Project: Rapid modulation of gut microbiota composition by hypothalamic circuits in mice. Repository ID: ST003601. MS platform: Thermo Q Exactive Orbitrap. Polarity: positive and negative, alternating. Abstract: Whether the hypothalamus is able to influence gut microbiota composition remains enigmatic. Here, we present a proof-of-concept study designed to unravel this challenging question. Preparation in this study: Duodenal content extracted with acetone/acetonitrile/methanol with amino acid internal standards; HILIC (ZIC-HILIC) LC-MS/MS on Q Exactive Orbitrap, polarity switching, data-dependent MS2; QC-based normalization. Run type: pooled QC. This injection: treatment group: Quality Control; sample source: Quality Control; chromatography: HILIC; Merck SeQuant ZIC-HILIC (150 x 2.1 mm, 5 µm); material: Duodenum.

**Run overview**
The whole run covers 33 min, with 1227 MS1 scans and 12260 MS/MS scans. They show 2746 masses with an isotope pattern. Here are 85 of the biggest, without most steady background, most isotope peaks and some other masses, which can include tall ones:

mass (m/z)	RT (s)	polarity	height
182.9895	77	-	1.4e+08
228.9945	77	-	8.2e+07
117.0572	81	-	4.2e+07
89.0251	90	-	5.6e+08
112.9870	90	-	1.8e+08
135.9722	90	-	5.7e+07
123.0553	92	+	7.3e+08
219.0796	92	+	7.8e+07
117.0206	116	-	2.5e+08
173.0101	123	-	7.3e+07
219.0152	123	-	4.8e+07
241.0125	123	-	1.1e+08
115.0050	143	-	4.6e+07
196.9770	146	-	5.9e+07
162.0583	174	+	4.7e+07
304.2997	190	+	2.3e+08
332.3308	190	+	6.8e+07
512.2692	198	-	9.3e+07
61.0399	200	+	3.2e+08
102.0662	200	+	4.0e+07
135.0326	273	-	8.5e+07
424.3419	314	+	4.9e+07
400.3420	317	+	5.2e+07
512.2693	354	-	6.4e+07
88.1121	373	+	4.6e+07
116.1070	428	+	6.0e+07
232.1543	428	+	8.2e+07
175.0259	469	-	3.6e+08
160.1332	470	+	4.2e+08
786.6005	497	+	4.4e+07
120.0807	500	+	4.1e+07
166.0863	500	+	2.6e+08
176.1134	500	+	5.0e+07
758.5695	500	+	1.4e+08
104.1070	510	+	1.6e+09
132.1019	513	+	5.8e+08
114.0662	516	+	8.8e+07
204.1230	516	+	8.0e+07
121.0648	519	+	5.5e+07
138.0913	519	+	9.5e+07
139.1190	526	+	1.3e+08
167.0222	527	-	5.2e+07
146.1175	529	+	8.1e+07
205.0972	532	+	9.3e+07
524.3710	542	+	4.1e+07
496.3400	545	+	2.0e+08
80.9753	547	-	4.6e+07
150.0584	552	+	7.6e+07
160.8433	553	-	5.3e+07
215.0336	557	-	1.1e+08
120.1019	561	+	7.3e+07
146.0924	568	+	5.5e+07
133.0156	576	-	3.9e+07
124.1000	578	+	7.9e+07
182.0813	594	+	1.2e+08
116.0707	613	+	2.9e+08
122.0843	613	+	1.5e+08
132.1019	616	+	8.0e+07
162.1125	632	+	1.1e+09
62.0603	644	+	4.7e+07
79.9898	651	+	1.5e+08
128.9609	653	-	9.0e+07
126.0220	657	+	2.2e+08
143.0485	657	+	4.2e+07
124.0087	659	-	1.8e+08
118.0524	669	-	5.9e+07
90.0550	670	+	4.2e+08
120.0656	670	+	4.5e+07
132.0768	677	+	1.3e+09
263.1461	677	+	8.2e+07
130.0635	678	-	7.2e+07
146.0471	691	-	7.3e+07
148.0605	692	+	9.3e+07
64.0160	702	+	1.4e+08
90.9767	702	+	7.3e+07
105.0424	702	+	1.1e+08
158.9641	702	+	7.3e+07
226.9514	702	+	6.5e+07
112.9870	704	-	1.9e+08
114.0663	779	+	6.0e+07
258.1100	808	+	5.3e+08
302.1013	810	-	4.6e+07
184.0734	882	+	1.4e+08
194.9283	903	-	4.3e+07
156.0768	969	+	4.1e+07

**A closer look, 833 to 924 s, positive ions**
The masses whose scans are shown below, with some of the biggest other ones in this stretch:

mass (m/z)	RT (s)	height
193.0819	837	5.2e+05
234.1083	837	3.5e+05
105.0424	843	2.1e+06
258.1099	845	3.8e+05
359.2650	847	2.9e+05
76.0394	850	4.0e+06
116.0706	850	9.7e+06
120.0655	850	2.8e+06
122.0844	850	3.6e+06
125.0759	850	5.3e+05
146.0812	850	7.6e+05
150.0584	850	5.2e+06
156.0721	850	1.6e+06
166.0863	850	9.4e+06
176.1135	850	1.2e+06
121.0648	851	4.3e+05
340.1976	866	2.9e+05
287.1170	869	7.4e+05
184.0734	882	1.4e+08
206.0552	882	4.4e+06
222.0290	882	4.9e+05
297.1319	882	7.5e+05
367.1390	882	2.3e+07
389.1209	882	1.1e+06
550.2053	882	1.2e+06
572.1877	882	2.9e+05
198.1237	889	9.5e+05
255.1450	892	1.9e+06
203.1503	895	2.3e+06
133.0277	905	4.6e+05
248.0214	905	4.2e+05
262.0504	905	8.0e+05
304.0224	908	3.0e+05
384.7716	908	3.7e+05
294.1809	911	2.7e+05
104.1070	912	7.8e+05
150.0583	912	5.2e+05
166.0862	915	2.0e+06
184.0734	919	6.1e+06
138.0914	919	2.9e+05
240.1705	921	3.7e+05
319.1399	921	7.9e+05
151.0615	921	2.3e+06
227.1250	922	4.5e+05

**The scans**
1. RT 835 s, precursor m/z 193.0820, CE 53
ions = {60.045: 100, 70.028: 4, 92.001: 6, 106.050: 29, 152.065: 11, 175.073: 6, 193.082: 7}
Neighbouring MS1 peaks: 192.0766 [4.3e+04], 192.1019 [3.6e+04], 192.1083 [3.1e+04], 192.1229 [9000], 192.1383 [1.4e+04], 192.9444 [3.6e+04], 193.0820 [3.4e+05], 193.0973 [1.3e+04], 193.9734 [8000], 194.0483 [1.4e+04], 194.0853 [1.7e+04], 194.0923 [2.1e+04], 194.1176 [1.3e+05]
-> Composition C6H13N2O5+; not identified further. Possibly formed in the source. Confidence 1.00.
Fragment ions: 60.045 = C2H6NO+; 70.028 = C3H4NO+; 106.050 = C3H8NO3+; 193.082 = C6H13N2O5+ precursor

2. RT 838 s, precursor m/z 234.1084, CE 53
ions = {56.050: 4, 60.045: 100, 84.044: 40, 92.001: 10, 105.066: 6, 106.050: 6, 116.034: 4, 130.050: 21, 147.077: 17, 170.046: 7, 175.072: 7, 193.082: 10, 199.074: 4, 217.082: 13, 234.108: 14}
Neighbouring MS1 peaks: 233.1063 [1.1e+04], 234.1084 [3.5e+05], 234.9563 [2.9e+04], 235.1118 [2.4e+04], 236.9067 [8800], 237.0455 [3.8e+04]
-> Likely formula C8H15N3O5 ([M+H]+, ion C8H16N3O5+). Confidence 1.00.
Fragment ions: 56.050 = C3H6N+; 60.045 = C2H6NO+; 84.044 = C4H6NO+; 105.066 = C3H9N2O2+; 106.050 = C3H8NO3+; 116.034 = C4H6NO3+; 130.050 = C5H8NO3+; 147.077 = C5H11N2O3+; 170.046 = C7H8NO4+; 175.072 = C6H11N2O4+; 193.082 = C6H13N2O5+; 217.082 = C8H13N2O5+; 234.108 = C8H16N3O5+ precursor
Candidates for C8H15N3O5 [M+H]+, with the chance of each: Ser-Gln, NC(=O)CCC(NC(=O)C(N)CO)C(=O)O: 31%; Serinyl-Gamma-glutamate, NC(CCC(=O)NC(=O)C(N)CO)C(=O)O: 4%; none of these: 65%

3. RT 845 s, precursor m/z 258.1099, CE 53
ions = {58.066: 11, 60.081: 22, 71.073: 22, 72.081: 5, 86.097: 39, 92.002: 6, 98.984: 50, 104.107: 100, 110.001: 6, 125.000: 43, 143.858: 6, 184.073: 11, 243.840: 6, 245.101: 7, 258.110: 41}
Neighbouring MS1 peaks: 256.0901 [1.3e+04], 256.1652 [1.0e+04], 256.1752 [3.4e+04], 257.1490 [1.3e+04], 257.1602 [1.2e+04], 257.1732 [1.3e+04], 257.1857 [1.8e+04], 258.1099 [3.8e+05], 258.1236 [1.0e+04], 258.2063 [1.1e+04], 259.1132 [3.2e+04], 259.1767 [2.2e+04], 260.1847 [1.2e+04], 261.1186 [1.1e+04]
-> C8H20NO6P, seen as [M+H]+. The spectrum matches Glycero-3-phosphocholine, C[N+](C)(C)CCOP(=O)([O-])OCC(O)CO (MSI level 2). The spectrum does not separate it from LPE O-3:0 (CCCOCC(O)COP(=O)(O)OCCN).
Fragment ions: 58.066 = C3H8N+; 60.081 = C3H10N+; 86.097 = C5H12N+; 98.984 = H4O4P+; 104.107 = C5H14NO+; 125.000 = C2H6O4P+; 184.073 = C5H15NO4P+; 258.110 = C8H21NO6P+ precursor

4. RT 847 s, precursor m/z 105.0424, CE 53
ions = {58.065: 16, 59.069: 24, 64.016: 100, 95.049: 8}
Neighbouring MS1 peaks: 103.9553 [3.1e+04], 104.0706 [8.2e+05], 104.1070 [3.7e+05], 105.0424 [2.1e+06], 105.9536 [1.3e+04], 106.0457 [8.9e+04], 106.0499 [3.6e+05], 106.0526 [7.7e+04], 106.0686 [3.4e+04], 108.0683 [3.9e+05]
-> Composition C4H6N2Na+; not identified further. This ion alone may not settle the call. Confidence 0.94.
Fragment ions: 64.016 = C2H3NNa+

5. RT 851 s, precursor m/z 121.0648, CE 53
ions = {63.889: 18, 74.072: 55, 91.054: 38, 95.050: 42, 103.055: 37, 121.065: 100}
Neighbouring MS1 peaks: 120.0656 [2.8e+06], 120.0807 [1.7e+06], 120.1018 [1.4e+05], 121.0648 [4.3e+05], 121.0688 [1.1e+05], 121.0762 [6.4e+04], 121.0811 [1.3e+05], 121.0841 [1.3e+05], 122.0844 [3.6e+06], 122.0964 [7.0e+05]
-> Composition C8H9O+; not identified further. Confidence 1.00. The spectrum may be mixed.
Fragment ions: 91.054 = C7H7+; 95.050 = C6H7O+; 103.055 = C8H7+; 121.065 = C8H9O+ precursor

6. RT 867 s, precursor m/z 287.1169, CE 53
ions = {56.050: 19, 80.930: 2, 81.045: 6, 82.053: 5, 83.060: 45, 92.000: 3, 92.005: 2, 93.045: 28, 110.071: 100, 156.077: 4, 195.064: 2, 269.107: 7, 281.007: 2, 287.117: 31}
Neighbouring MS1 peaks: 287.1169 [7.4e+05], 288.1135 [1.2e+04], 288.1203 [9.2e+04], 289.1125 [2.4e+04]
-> Likely formula C11H18N4O3S ([M+H]+, ion C11H19N4O3S+). Confidence 0.96.
Fragment ions: 56.050 = C3H6N+; 81.045 = C4H5N2+; 83.060 = C4H7N2+; 93.045 = C5H5N2+; 110.071 = C5H8N3+; 269.107 = C11H17N4O2S+; 287.117 = C11H19N4O3S+ precursor

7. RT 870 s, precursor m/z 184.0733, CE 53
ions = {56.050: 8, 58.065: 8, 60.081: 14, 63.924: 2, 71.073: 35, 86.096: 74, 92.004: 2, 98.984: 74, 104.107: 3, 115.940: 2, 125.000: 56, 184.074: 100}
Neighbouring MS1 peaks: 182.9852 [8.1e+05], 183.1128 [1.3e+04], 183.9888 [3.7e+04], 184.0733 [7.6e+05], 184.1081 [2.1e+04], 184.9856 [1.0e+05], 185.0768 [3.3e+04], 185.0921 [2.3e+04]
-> Composition C5H15NO4P+; not identified further. Confidence 1.00.
Fragment ions: 56.050 = C3H6N+; 58.065 = C3H8N+; 60.081 = C3H10N+; 86.096 = C5H12N+; 98.984 = H4O4P+; 125.000 = C2H6O4P+; 184.074 = C5H15NO4P+ precursor

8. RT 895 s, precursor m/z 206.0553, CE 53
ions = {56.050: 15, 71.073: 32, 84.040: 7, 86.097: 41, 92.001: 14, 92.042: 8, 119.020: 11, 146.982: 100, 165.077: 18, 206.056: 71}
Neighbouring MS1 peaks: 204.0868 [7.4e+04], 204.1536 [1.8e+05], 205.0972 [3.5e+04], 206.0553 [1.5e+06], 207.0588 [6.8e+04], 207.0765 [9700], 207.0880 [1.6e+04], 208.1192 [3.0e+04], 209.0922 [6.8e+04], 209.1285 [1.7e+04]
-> This mass peaks at the same time as that of scan 7, and together they fit one molecule, C5H14NO4P, as [M+H]+ there and [M+Na]+ here. Likely Phosphocholine, C[N+](C)(C)CCOP(=O)([O-])O (C5H14NO4P, [M+Na]+). Confidence 0.86. Likely class: Organic phosphoric acids and derivatives.
Fragment ions: 56.050 = C3H6N+; 86.097 = C5H12N+; 146.982 = C2H5NaO4P+; 206.056 = C5H14NNaO4P+ precursor
Candidates for C5H14NO4P [M+Na]+, with the chance of each: Phosphocholine, C[N+](C)(C)CCOP(=O)([O-])O: 86%; none of these: 14%

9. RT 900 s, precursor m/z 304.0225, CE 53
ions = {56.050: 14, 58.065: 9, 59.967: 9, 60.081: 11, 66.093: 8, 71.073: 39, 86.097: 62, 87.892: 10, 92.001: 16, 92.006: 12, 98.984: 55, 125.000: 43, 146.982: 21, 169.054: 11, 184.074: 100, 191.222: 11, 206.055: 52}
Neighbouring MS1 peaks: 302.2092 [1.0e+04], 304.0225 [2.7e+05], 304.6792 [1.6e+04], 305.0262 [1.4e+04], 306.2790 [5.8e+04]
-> Fragments with one fitting formula: 86.097 C5H12N+, 60.081 C3H10N+, 58.065 C3H8N+, 56.050 C3H6N+.

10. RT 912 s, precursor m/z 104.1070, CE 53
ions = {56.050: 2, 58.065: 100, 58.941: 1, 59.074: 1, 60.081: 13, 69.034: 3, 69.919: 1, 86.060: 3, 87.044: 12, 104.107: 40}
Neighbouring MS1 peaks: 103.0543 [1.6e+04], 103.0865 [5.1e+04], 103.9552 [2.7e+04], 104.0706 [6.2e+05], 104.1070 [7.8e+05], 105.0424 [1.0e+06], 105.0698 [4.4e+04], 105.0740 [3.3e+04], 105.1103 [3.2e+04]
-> Composition C5H14NO+; not identified further. Confidence 1.00.
Fragment ions: 58.065 = C3H8N+; 60.081 = C3H10N+; 104.107 = C5H14NO+ precursor

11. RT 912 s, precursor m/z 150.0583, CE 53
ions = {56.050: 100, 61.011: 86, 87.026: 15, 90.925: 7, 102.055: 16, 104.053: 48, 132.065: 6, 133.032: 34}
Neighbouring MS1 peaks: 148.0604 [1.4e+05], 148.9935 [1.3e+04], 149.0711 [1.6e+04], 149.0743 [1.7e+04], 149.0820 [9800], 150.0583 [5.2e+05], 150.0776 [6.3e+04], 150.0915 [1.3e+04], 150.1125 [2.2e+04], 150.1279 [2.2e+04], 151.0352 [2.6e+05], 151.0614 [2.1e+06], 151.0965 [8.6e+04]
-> C5H11NO2S, seen as [M+H]+. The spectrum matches Methionine, CSCCC(N)C(=O)O (MSI level 2).
Fragment ions: 56.050 = C3H6N+; 61.011 = C2H5S+; 87.026 = C4H7S+; 102.055 = C4H8NO2+; 104.053 = C4H10NS+; 133.032 = C5H9O2S+

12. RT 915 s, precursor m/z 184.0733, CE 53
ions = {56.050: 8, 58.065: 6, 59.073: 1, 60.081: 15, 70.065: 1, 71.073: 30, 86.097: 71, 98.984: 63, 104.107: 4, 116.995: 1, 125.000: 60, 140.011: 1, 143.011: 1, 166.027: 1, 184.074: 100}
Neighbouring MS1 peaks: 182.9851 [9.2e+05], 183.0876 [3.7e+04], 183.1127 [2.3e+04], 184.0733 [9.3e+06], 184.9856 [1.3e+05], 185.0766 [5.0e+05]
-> This mass peaks at the same time as that of scan 8, and the two masses fit one molecule, C5H14NO4P, as [M+Na]+ there and [M+H]+ here. That would make the ion C5H15NO4P+.
Fragment ions: 56.050 = C3H6N+; 58.065 = C3H8N+; 60.081 = C3H10N+; 86.097 = C5H12N+; 98.984 = H4O4P+; 104.107 = C5H14NO+; 125.000 = C2H6O4P+; 184.074 = C5H15NO4P+ precursor

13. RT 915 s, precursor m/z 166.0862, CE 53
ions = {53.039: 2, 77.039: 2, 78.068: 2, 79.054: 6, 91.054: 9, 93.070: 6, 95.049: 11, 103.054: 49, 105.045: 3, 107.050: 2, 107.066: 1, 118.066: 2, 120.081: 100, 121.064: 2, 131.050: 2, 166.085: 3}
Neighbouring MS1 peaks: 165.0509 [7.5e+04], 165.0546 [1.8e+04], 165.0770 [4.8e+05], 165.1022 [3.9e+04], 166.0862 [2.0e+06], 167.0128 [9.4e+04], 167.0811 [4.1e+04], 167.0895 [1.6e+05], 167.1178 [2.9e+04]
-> Neutral formula C9H11NO2 ([M+H]+); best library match Phenylalanine, SMILES NC(Cc1ccccc1)C(=O)O.
Fragment ions: 53.039 = C4H5+; 79.054 = C6H7+ (piece *c1ccccc1); 91.054 = C7H7+ benzyl/tropylium; 93.070 = C7H9+ (piece *Cc1ccccc1); 95.049 = C6H7O+; 103.054 = C8H7+; 107.050 = C7H7O+; 118.066 = C8H8N+; 120.081 = C8H10N+ phenylalanine immonium; 166.085 = C9H12NO2+ precursor

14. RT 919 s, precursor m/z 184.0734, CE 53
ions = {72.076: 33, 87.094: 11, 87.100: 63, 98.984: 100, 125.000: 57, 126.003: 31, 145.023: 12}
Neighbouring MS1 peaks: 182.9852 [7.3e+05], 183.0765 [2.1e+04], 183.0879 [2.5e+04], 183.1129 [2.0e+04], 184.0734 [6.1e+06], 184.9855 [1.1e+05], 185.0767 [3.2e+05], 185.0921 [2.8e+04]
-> Composition C5H15NO4P+; not identified further. Confidence 0.99.
Fragment ions: 98.984 = H4O4P+; 125.000 = C2H6O4P+

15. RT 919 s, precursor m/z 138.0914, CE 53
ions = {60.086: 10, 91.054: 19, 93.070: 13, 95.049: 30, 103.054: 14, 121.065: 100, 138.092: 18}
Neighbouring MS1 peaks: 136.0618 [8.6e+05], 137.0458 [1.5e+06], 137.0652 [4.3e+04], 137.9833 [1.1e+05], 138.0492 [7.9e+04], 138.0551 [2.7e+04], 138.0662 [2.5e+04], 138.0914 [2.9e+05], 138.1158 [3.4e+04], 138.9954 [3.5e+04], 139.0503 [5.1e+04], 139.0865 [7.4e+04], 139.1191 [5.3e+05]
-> Composition C8H12NO+; not identified further. Confidence 1.00. Likely class: Benzene and substituted derivatives.
Fragment ions: 91.054 = C7H7+; 93.070 = C7H9+; 95.049 = C6H7O+; 103.054 = C8H7+; 121.065 = C8H9O+; 138.092 = C8H12NO+ precursor

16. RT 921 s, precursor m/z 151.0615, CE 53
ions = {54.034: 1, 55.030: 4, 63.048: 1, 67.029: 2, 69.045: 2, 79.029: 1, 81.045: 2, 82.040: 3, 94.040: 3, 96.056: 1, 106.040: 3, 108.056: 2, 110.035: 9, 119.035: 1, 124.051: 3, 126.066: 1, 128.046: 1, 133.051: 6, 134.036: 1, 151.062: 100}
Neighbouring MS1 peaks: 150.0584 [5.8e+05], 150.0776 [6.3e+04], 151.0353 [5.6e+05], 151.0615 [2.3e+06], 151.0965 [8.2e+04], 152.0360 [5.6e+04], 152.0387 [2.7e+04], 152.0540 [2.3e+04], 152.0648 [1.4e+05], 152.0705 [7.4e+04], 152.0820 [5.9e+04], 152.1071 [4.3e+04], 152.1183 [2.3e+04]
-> Level 3: related to the [M+H]+ ion of Hypoxanthine, O=c1[nH]cnc2[nH]cnc12, with +CH2 (+14.0157 Da). Ion C6H7N4O+, neutral C6H6N4O. The scaffold is a hypothesis.
Fragment ions: 54.034 = C3H4N+; 55.030 = C2H3N2+; 67.029 = C3H3N2+; 69.045 = C3H5N2+; 79.029 = C4H3N2+; 81.045 = C4H5N2+; 82.040 = C3H4N3+; 94.040 = C4H4N3+; 96.056 = C4H6N3+; 106.040 = C5H4N3+; 108.056 = C5H6N3+; 110.035 = C4H4N3O+; 119.035 = C5H3N4+; 124.051 = C5H6N3O+; 133.051 = C6H5N4+; 134.036 = C6H4N3O+; 151.062 = C6H7N4O+ precursor

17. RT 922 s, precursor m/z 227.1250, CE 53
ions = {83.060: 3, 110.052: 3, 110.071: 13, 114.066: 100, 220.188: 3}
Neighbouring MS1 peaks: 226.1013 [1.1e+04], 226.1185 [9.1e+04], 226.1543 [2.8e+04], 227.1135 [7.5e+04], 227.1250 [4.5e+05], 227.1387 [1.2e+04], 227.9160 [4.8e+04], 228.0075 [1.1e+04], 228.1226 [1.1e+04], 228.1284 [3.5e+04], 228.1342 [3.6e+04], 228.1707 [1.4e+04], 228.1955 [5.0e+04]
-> Composition C8H15N6O2+; not identified further. Confidence 0.99.
Fragment ions: 110.071 = C5H8N3+; 114.066 = C4H8N3O+

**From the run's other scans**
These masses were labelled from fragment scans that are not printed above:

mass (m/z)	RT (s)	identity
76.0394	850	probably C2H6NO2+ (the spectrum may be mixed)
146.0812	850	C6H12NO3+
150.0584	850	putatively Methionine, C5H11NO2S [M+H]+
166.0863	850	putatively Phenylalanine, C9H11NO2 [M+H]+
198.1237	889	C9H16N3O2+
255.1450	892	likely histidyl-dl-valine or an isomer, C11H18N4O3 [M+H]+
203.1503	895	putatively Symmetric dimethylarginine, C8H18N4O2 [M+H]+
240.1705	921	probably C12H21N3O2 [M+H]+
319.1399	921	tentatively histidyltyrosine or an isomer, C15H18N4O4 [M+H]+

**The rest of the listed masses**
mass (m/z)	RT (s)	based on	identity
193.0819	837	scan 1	C6H13N2O5+
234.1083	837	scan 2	probably C8H15N3O5 [M+H]+
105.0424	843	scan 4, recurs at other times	probably C4H6N2Na+ (perhaps background, or a peak's tail)
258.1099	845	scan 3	putatively Glycero-3-phosphocholine or an isomer, C8H20NO6P [M+H]+
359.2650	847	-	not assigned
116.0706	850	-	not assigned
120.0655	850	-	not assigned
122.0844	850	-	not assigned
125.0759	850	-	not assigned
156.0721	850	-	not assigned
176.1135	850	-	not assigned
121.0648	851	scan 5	C8H9O+ (the spectrum may be mixed)
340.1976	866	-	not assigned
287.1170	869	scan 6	probably C11H18N4O3S [M+H]+
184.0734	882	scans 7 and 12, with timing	probably [M+H]+ of the molecule that gives 206.0552 (likely Phosphocholine)
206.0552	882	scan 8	likely Phosphocholine, C5H14NO4P [M+Na]+
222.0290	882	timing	probably [M+K]+ of the molecule that gives 206.0552 (likely Phosphocholine)
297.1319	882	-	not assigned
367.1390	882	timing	probably [2M+H]+ of the molecule that gives 206.0552 (likely Phosphocholine)
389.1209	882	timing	probably [2M+Na]+ of the molecule that gives 206.0552 (likely Phosphocholine)
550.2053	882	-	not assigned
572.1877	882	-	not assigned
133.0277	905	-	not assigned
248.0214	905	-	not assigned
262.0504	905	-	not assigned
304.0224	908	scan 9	not assigned
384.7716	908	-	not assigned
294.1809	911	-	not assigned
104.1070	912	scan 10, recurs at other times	C5H14NO+ (perhaps background, or a peak's tail)
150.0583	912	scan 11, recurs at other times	putatively Methionine, C5H11NO2S [M+H]+ (perhaps background, or a peak's tail)
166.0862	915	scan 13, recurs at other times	putatively Phenylalanine, C9H11NO2 [M+H]+ (perhaps background, or a peak's tail)
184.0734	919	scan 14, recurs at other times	C5H15NO4P+ (perhaps background, or a peak's tail)
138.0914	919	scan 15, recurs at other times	C8H12NO+ (perhaps background, or a peak's tail)
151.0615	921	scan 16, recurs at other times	probably C6H6N4O [M+H]+ (perhaps background, or a peak's tail)
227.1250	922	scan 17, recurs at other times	C8H15N6O2+ (perhaps background, or a peak's tail)

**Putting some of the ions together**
- At 882 s, 5 masses probably come from one molecule, likely Phosphocholine (C5H14NO4P): 206.0552 [M+Na]+, 184.0734 [M+H]+, 222.0290 [M+K]+, 367.1390 [2M+H]+ and 389.1209 [2M+Na]+.